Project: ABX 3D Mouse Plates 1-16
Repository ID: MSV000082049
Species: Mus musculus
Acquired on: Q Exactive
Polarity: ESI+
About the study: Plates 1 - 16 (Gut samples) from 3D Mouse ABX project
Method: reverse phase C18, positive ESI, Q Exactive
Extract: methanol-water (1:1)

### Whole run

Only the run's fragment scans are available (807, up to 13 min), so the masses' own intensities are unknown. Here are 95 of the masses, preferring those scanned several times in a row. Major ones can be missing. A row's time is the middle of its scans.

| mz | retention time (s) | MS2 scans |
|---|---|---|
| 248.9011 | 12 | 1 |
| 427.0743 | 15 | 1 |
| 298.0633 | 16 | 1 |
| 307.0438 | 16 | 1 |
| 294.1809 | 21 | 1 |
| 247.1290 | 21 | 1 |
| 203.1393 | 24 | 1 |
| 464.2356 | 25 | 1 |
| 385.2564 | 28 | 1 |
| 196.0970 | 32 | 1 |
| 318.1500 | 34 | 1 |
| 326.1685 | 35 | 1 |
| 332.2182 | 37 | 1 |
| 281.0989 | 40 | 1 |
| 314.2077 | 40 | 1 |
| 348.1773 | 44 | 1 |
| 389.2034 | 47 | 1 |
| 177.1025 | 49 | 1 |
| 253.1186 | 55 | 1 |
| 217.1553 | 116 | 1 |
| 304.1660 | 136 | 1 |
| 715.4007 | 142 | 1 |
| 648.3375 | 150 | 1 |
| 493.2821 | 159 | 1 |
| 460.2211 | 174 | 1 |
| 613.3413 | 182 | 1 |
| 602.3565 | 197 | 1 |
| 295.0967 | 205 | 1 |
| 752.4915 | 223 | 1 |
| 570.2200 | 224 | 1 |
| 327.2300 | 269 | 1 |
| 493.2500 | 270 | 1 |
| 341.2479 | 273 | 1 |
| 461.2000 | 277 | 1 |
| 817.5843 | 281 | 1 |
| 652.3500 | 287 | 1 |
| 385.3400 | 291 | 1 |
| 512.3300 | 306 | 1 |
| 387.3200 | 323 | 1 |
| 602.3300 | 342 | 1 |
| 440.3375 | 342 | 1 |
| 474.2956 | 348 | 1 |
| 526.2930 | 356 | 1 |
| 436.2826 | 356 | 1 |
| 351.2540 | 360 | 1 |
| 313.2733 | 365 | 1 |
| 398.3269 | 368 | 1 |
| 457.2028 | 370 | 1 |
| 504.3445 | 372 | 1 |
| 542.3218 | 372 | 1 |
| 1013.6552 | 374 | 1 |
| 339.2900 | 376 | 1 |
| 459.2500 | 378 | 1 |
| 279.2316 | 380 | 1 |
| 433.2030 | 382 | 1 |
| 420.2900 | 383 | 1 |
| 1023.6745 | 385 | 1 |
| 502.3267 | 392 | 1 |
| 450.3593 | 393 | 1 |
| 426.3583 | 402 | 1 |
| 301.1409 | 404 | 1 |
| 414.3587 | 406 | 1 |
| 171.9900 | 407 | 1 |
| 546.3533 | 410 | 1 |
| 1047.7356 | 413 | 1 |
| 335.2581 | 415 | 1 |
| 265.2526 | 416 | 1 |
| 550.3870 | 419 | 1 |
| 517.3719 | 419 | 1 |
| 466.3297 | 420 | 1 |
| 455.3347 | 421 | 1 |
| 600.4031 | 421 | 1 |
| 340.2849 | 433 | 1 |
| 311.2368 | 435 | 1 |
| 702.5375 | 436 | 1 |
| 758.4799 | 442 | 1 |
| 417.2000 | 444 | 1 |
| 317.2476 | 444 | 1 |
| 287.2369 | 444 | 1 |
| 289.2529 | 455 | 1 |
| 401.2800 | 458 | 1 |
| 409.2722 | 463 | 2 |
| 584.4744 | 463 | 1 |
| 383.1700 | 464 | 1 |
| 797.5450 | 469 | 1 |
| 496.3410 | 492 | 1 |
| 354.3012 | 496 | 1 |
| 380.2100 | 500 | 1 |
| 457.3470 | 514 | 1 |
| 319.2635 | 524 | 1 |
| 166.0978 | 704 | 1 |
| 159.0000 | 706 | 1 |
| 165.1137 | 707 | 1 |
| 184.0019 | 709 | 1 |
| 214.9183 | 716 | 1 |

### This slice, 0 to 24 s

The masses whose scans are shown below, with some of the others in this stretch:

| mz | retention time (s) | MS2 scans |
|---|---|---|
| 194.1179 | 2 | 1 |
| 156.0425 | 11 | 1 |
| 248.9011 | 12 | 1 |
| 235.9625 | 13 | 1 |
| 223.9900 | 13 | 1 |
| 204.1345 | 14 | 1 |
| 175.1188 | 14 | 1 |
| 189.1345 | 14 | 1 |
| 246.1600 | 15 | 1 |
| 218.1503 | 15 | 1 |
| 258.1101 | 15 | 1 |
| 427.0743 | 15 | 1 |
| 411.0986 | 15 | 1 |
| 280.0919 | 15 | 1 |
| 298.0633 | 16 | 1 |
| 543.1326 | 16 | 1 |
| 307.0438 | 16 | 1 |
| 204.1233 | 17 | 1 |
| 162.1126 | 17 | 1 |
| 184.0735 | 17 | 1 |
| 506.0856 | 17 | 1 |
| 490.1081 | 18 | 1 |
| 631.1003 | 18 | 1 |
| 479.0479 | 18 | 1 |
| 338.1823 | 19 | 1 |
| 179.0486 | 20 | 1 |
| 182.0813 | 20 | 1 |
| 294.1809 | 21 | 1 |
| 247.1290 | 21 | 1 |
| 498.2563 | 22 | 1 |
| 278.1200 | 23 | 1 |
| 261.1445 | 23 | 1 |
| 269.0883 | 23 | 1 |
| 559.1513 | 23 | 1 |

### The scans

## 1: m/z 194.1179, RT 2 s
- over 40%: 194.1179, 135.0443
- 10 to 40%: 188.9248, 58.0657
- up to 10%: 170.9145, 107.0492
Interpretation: Tentatively (4-carboxyphenyl)methyl-trimethylazanium, C[N+](C)(C)Cc1ccc(C(=O)O)cc1 or a related isomer (C11H16NO2, [M]+). Class: Benzene and substituted derivatives.
Ranked candidates for C11H16NO2 [M]+:
- 39% (4-carboxyphenyl)methyl-trimethylazanium, C[N+](C)(C)Cc1ccc(C(=O)O)cc1
- 3% (3-carboxyphenyl)methyl-trimethylazanium, C[N+](C)(C)Cc1cccc(C(=O)O)c1
- 58% none of these
Fragment ions:
- 194.1179: precursor
- 135.0443: C8H7O2+ (C3H9N lost)
- 107.0492: C7H7O+ (C4H9NO lost)
- 58.0657: C3H8N+

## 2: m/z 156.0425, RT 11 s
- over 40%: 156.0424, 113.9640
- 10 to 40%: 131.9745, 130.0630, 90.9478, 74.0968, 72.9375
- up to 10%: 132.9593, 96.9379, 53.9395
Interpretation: Reads as inorganic or metal-containing ion. A better scan would help confirm this.

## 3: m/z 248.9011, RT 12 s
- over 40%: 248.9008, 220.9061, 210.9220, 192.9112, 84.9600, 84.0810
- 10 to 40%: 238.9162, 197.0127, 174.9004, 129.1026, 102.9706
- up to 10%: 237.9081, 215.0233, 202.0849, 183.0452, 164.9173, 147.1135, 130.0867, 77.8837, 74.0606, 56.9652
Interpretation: Precursor loses CO to 220.9061, C2H2O3 to 174.9004. No formula scored well. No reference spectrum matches.

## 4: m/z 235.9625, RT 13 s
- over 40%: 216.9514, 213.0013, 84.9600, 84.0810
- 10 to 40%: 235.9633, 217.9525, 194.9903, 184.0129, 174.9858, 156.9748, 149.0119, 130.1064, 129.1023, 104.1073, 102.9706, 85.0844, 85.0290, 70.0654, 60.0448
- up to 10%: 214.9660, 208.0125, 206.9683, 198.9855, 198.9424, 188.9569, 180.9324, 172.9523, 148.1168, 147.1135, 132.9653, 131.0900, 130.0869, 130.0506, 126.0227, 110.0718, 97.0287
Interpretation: Reads as inorganic or metal-containing ion. A better scan would help confirm this.

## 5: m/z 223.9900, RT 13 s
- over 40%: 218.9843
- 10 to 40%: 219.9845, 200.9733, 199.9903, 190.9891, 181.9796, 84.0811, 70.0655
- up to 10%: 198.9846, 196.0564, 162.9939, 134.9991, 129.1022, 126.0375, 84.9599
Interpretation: Reads as metal adduct ion.

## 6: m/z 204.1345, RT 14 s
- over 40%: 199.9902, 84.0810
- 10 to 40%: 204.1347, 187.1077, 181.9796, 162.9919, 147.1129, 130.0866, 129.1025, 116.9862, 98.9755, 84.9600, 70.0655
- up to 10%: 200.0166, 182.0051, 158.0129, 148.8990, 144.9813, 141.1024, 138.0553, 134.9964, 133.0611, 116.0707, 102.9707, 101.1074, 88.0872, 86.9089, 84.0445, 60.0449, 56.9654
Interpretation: Likely formula C8H17N3O3 ([M+H]+, ion C8H18N3O3+). Class: Carboxylic acids and derivatives.
Ranked candidates for C8H17N3O3 [M+H]+:
- 46% GK dipeptide, NCCCCC(NC(=O)CN)C(=O)O
- 4% lysylglycine, NCCCCC(N)C(=O)NCC(=O)O
- 50% none of these
Fragment ions:
- 204.1347: precursor
- 187.1077: C8H15N2O3+ (NH3 lost)
- 147.1129: C6H15N2O2+ (C2H3NO lost)
- 141.1024: C7H13N2O+ (CH5NO2 lost)
- 133.0611: C4H9N2O3+ (C4H9N lost)
- 130.0866: C6H12NO2+ (C2H6N2O lost)
- 129.1025: C6H13N2O+ (C2H5NO2 lost)
- 116.0707: C5H10NO2+ (C3H8N2O lost)
- 101.1074: C5H13N2+
- 88.0872: C3H10N3+
- 84.0810: C5H10N+
- 84.0445: C4H6NO+
- 70.0655: C4H8N+
- 60.0449: C2H6NO+

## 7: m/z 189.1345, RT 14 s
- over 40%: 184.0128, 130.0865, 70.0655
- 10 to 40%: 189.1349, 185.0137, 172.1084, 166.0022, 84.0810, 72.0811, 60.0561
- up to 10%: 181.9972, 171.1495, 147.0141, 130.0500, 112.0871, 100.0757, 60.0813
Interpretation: Likely formula C7H16N4O2 ([M+H]+, ion C7H17N4O2+).
Fragment ions:
- 189.1349: precursor
- 172.1084: C7H14N3O2+ (NH3 lost)
- 130.0865: C6H12NO2+ (CH5N3 lost)
- 112.0871: C5H10N3+ (C2H7NO2 lost)
- 100.0757: C5H10NO+ (C2H7N3O lost)
- 84.0810: C5H10N+
- 72.0811: C4H10N+
- 70.0655: C4H8N+
- 60.0813: C3H10N+

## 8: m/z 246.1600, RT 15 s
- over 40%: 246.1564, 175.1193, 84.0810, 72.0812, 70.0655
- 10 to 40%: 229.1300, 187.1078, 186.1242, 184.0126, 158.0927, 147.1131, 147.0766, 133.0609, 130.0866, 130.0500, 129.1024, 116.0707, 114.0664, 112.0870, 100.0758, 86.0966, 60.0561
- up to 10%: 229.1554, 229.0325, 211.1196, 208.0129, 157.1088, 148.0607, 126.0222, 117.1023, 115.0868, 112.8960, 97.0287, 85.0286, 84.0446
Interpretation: Small ions: 115.0868 C5H11N2O+, 114.0664 C4H8N3O+, 112.0870 C5H10N3+, 100.0758 C5H10NO+, 86.0966 C5H12N+, 84.0810 C5H10N+, 84.0446 C4H6NO+, 72.0812 C4H10N+, 70.0655 C4H8N+. Possible markers: 86.0966 (leucine or isoleucine immonium), 84.0810 (lysine or pipecolate immonium), 70.0655 (proline immonium). No formula scored well. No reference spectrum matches.

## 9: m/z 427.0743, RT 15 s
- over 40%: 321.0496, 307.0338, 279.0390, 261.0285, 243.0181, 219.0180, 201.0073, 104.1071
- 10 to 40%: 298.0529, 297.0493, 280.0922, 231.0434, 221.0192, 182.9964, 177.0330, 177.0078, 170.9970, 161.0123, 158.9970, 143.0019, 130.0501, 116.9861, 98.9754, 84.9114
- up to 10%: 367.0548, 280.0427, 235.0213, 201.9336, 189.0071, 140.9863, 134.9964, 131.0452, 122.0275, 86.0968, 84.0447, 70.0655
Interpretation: Small ions: 130.0501 C5H8NO3+, 104.1071 C5H14NO+, 86.0968 C5H12N+, 84.0447 C4H6NO+. Possible markers: 104.1071 (choline). No formula scored well. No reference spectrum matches.

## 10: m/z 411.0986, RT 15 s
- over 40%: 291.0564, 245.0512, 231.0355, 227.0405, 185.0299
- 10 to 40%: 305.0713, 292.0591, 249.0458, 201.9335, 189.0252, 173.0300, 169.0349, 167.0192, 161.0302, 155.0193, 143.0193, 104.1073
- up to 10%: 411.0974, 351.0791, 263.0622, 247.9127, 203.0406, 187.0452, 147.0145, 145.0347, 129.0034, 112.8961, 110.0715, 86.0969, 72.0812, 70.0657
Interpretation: Precursor loses C6H10O5 to 249.0458, C6H12O6 to 231.0355. Small ions: 110.0715 C5H8N3+, 104.1073 C5H14NO+, 86.0969 C5H12N+, 72.0812 C4H10N+, 70.0657 C4H8N+. No formula scored well. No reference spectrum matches.

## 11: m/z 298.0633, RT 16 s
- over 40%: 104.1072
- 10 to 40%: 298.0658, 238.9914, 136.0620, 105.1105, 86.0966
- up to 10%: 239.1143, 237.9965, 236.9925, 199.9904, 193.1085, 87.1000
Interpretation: Small ions: 86.0966 C5H12N+. Possible markers: 86.0966 (leucine or isoleucine immonium). No formula scored well. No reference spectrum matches.

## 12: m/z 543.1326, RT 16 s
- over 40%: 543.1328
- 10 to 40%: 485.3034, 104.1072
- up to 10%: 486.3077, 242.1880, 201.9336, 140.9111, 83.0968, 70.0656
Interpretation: Ion formula C21H28NaO15+; adduct and structure open. A better scan would help confirm this.

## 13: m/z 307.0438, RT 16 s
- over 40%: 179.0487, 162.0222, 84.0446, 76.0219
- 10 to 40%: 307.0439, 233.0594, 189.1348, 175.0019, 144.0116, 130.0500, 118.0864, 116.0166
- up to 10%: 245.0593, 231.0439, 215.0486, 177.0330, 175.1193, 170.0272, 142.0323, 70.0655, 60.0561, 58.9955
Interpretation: Precursor loses C5H8O4 to 175.0019. Small ions: 130.0500 C5H8NO3+, 84.0446 C4H6NO+, 70.0655 C4H8N+. Possible markers: 84.0446 (glutamate or glutamine fragment). No formula scored well. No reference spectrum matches.

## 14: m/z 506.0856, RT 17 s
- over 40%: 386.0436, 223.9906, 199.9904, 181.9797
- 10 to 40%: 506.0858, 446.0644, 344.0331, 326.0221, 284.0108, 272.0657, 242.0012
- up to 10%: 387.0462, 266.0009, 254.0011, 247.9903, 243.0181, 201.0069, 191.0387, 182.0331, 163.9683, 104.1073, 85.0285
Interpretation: Precursor loses C2H4O2 to 446.0644, C6H10O5 to 344.0331, C6H12O6 to 326.0221, C12H20O10 to 181.9797. Small ions: 104.1073 C5H14NO+. No formula scored well. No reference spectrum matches.

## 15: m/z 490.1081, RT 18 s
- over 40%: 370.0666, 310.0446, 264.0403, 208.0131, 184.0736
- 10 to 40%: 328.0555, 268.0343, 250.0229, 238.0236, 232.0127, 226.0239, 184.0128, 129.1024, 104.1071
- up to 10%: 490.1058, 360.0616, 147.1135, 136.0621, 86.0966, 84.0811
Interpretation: Precursor loses C6H10O5 to 328.0555, C6H12O6 to 310.0446. Small ions: 147.1135 C6H15N2O2+, 136.0621 C5H6N5+, 129.1024 C6H13N2O+, 104.1071 C5H14NO+, 86.0966 C5H12N+, 84.0811 C5H10N+. No formula scored well. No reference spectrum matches.

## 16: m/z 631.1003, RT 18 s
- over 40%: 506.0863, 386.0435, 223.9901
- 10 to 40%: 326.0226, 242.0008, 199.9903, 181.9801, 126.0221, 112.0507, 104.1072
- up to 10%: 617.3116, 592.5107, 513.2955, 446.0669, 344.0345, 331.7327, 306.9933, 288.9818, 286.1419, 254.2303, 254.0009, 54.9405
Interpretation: Small ions: 112.0507 C4H6N3O+, 104.1072 C5H14NO+. Possible markers: 104.1072 (choline). No formula scored well. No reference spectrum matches.

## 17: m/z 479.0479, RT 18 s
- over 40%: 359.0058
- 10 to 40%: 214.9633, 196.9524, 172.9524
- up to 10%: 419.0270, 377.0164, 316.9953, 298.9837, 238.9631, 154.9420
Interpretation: Reads as inorganic or metal-containing ion. A better scan would help confirm this.

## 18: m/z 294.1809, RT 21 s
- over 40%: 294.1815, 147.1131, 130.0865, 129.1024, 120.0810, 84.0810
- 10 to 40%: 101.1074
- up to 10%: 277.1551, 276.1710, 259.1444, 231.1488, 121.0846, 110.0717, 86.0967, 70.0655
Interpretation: [M+H]+ of C15H23N3O3; probably phenylalanyllysine, NCCCCC(NC(=O)C(N)Cc1ccccc1)C(=O)O or a near isomer. Class: Carboxylic acids and derivatives.
Fragment ions:
- 294.1815: precursor
- 277.1551: C15H21N2O3+ (NH3 lost)
- 276.1710: C15H22N3O2+ (H2O lost)
- 259.1444: C15H19N2O2+ (H2O + NH3 lost)
- 231.1488: C14H19N2O+ (CH5NO2 lost)
- 147.1131: C6H15N2O2+
- 130.0865: C6H12NO2+
- 129.1024: C6H13N2O+
- 120.0810: C8H10N+
- 110.0717: C5H8N3+
- 101.1074: C5H13N2+
- 86.0967: C5H12N+
- 84.0810: C5H10N+
- 70.0655: C4H8N+

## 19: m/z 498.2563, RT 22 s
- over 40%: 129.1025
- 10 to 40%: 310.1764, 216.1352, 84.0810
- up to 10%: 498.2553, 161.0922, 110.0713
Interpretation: Tentatively CC(O)C(N)C(=O)NC(CO)C(=O)NC(CCCCN)C(=O)NC(Cc1ccc(O)cc1)C(=O)O or a related isomer (C22H35N5O8, [M+H]+). Class: Polypeptides.
Ranked candidates for C22H35N5O8 [M+H]+:
- 23% CC(O)C(N)C(=O)NC(CO)C(=O)NC(CCCCN)C(=O)NC(Cc1ccc(O)cc1)C(=O)O
- 8% CC(O)C(NC(=O)C(N)CO)C(=O)NC(CCCCN)C(=O)NC(Cc1ccc(O)cc1)C(=O)O (in silico)
- 69% none of these
Fragment ions:
- 498.2553: precursor
- 310.1764: C15H24N3O4+
- 216.1352: C9H18N3O3+
- 161.0922: C6H13N2O3+
- 129.1025: C6H13N2O+
- 110.0713: C5H8N3+
- 84.0810: C5H10N+

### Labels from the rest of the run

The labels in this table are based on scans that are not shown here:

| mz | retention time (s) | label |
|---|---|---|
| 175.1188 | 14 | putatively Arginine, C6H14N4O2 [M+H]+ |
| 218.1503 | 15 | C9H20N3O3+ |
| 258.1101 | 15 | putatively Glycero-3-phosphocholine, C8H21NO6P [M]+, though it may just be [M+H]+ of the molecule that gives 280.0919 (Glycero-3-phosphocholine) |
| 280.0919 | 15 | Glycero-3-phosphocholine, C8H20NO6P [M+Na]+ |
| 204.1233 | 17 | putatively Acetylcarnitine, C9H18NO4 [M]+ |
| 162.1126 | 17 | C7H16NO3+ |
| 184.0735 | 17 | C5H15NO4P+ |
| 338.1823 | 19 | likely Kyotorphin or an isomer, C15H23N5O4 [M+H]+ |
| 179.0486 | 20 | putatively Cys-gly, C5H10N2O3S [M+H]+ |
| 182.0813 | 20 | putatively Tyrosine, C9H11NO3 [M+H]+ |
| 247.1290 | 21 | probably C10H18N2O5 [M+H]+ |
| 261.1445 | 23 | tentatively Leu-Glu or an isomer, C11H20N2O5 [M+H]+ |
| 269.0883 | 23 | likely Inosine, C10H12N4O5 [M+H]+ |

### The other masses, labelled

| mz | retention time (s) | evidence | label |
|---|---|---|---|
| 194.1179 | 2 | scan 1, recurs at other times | tentatively (4-carboxyphenyl)methyl-trimethylazanium or an isomer, C11H16NO2 [M]+, usually a lab contaminant (perhaps background, or a peak's tail) |
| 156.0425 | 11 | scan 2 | probably an inorganic or metal-containing ion |
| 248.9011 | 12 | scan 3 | unassigned |
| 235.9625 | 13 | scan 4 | probably an inorganic or metal-containing ion |
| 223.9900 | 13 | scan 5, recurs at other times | probably a metal adduct ion (perhaps background, or a peak's tail) |
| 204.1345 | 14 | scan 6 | probably C8H17N3O3 [M+H]+ |
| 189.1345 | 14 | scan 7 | probably C7H16N4O2 [M+H]+ |
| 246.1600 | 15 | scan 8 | unassigned |
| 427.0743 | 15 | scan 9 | unassigned |
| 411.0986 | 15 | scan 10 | unassigned |
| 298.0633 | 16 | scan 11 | unassigned |
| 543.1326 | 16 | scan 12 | probably C21H28NaO15+ |
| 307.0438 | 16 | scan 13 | unassigned |
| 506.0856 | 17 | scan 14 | unassigned |
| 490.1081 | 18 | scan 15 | unassigned |
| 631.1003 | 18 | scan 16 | unassigned |
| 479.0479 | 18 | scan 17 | probably an inorganic or metal-containing ion |
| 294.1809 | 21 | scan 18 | likely phenylalanyllysine or an isomer, C15H23N3O3 [M+H]+ |
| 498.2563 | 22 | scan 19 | tentatively CC(O)C(N)C(=O)NC(CO)C(=O)NC(CCCCN)C(=O)NC(Cc1ccc(O)cc1)C(=O)O or an isomer, C22H35N5O8 [M+H]+ |
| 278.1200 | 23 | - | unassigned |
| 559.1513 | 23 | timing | probably [2M+Na]+ of the molecule that gives 269.0883 (likely Inosine) |

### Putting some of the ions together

- At 23 s, 2 masses probably come from one molecule, likely Inosine (C10H12N4O5): 269.0883 [M+H]+ and 559.1513 [2M+Na]+.